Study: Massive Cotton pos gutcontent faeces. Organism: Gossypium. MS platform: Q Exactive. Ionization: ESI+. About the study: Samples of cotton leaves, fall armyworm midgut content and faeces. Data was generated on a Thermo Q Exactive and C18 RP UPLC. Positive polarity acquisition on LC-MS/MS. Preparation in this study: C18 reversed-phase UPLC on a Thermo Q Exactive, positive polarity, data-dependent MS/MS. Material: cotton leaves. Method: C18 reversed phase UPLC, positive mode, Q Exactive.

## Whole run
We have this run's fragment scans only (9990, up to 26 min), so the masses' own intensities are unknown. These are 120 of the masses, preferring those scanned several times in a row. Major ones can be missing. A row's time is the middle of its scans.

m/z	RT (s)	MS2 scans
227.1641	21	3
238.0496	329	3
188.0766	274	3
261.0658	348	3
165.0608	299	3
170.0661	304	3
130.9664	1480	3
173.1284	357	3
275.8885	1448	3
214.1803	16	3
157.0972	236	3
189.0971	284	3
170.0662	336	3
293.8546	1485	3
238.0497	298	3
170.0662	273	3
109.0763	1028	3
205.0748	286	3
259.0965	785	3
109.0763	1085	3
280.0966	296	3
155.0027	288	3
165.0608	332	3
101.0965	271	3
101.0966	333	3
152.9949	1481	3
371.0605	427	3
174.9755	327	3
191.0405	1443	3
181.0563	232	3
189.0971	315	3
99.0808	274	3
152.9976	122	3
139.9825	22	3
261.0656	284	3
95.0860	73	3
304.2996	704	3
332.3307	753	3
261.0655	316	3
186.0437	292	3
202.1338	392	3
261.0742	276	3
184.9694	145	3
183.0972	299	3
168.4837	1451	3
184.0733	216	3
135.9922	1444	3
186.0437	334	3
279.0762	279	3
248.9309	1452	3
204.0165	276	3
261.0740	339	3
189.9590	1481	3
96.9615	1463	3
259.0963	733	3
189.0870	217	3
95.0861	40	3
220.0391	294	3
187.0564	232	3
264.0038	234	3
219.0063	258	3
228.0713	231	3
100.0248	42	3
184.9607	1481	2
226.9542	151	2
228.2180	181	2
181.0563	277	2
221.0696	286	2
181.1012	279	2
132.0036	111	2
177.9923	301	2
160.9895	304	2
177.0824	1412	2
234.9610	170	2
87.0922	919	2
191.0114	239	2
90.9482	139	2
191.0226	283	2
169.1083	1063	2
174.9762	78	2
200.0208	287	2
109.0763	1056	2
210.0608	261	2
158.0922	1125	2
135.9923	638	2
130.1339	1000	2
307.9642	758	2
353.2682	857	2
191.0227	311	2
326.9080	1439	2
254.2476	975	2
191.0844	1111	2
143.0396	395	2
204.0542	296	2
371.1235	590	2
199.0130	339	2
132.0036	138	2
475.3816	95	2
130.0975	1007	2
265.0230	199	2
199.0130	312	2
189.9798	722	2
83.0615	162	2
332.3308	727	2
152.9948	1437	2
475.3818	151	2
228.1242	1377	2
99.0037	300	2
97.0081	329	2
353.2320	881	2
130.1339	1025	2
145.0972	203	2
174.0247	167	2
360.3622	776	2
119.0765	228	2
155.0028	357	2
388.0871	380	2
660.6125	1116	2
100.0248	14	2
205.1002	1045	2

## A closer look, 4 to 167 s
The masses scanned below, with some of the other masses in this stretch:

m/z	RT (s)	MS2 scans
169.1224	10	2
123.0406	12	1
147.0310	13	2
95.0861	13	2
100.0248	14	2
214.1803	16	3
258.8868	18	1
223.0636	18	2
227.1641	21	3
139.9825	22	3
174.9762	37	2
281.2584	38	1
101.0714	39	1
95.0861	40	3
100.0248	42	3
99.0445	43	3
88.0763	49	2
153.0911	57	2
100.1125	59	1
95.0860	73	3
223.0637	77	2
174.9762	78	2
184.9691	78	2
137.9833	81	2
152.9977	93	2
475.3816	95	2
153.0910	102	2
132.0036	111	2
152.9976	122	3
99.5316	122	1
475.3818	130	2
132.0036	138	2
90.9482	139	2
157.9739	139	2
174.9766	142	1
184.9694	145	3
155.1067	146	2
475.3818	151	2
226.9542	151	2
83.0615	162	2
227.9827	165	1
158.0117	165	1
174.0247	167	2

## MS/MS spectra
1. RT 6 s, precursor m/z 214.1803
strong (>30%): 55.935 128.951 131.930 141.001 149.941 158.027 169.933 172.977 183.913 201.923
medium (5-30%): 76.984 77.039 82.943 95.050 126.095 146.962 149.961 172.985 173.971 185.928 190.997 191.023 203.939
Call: No annotation.

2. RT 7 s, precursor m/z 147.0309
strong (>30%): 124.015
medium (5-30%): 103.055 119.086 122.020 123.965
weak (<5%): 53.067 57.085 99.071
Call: Unknown.

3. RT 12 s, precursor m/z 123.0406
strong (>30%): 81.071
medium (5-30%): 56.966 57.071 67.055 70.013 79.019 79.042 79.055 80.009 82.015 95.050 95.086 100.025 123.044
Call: Small ions: 67.055 C5H7+.

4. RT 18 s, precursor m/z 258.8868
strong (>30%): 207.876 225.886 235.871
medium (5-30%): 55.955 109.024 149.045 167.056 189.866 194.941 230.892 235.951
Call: Reads as iron adduct ion (Fe2C4H5NO5+). Confidence 0.76.

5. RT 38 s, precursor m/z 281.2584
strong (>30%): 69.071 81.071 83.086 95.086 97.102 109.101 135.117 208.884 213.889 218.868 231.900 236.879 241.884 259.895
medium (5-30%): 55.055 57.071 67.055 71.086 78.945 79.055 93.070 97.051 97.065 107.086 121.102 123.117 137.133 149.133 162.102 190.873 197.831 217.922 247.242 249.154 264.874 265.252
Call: Small ions: 149.133 C11H17+, 137.133 C10H17+, 135.117 C10H15+, 123.117 C9H15+, 121.102 C9H13+, 109.101 C8H13+, 107.086 C8H11+, 97.102 C7H13+, 97.065 C6H9O+, 95.086 C7H11+, 93.070 C7H9+, 83.086 C6H11+, 81.071 C6H9+, 79.055 C6H7+, 71.086 C5H11+, 69.071 C5H9+, 67.055 C5H7+, 57.071 C4H9+, 55.055 C4H7+.

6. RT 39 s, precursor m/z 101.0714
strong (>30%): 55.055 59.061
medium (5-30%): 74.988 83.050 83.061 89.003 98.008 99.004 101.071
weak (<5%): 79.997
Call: Likely formula C4H8N2O ([M+H]+, ion C4H9N2O+). Confidence 0.97.
Fragment ions:
- 101.071 precursor
- 83.061 C4H7N2+
- 59.061 C2H7N2+
Structure candidates for C4H8N2O [M+H]+, most likely first:
- N'-ethenylacetohydrazide, C=CNNC(C)=O 11%
- other 89%

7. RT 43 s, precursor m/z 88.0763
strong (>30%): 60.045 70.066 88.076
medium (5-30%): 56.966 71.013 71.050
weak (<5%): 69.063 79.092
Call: Likely formula C4H9NO ([M+H]+, ion C4H10NO+). Confidence 0.91.
Fragment ions:
- 88.076 precursor
- 71.050 C4H7O+
- 70.066 C4H8N+
- 60.045 C2H6NO+
Structure candidates for C4H9NO [M+H]+, most likely first:
- N-ethylacetamide, CCNC(C)=O 43%
- 3-methylazetidin-2-ol, CC1CNC1O 6%
- 1-methylazetidin-2-ol, CN1CCC1O 6%
- 2-methylazetidin-2-ol, CC1(O)CCN1 4%
- other 41%

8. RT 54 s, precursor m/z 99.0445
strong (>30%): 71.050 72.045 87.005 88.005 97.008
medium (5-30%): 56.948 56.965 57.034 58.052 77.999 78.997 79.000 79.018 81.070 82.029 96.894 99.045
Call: Tentative composition C5H7O2+. The call may need more than this one scan. Much of the strong signal is not assigned to this ion.

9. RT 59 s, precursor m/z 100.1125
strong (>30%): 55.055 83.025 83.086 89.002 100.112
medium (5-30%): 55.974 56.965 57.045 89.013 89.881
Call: Composition C6H14N+; not identified further. Confidence 0.92.
Fragment ions:
- 100.112 precursor
- 83.086 C6H11+
- 55.055 C4H7+

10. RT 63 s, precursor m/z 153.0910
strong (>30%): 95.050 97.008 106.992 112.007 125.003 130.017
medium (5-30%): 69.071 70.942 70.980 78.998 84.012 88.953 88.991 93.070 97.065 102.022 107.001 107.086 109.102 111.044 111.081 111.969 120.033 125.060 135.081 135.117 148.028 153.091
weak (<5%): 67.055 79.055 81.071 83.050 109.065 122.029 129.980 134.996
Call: Tentative composition C9H13O2+. Much of the strong signal is not assigned to this ion.

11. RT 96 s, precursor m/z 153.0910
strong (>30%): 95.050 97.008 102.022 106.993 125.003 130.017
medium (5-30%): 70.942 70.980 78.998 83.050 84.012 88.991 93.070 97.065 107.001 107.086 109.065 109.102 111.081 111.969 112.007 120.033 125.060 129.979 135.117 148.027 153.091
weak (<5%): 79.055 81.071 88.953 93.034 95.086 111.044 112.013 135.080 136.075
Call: Tentative composition C9H13O2+. Much of the strong signal is not assigned to this ion.

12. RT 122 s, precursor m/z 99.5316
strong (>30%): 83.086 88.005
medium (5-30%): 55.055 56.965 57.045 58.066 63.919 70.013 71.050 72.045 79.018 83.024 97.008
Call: Not annotated.

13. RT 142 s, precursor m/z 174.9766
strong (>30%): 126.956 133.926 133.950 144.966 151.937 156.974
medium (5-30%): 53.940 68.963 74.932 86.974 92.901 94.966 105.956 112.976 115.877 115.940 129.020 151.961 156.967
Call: Reads as inorganic or metal-containing ion. Confidence 0.80.

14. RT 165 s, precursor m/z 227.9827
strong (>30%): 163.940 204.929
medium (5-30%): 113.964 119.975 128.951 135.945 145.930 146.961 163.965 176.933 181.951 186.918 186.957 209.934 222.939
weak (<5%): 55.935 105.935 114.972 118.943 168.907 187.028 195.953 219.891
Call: Reads as inorganic or metal-containing ion. Confidence 0.80.

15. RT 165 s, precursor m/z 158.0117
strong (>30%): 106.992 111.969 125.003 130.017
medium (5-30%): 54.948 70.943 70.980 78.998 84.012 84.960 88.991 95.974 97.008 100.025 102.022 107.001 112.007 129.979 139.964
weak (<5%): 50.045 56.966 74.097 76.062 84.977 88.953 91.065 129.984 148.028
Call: Precursor loses CO to 130.017, CH2O2 to 112.007.

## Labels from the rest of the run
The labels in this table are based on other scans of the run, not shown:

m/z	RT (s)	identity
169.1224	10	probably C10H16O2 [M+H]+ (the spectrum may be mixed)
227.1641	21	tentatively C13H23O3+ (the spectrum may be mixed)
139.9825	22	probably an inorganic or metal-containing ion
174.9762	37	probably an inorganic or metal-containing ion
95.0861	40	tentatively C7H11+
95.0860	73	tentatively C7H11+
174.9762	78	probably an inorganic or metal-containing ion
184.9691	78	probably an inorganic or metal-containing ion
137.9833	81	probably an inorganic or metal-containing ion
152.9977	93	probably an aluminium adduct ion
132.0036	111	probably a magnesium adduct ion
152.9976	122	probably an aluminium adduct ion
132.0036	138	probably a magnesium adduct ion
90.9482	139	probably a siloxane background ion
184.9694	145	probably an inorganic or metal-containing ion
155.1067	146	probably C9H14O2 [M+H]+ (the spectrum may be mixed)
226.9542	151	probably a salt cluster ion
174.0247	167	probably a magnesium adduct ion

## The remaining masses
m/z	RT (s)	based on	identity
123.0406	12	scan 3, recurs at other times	unassigned (perhaps background, or a peak's tail)
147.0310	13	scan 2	unassigned
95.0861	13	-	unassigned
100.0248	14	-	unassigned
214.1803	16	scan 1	unassigned
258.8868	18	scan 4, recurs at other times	probably an iron adduct ion (perhaps background, or a peak's tail)
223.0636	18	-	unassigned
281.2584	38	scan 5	unassigned
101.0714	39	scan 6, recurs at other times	probably C4H8N2O [M+H]+ (perhaps background, or a peak's tail)
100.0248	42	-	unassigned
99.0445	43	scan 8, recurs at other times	tentatively C5H7O2+ (the spectrum may be mixed) (perhaps background, or a peak's tail)
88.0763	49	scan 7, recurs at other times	probably C4H9NO [M+H]+ (perhaps background, or a peak's tail)
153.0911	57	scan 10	tentatively C9H13O2+ (the spectrum may be mixed)
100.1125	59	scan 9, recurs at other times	C6H14N+ (perhaps background, or a peak's tail)
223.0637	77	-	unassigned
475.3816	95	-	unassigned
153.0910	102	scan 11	tentatively C9H13O2+ (the spectrum may be mixed)
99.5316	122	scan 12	unassigned
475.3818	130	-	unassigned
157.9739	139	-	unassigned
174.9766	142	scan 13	probably an inorganic or metal-containing ion
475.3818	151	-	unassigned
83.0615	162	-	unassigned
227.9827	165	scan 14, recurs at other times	probably an inorganic or metal-containing ion (perhaps background, or a peak's tail)
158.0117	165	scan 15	unassigned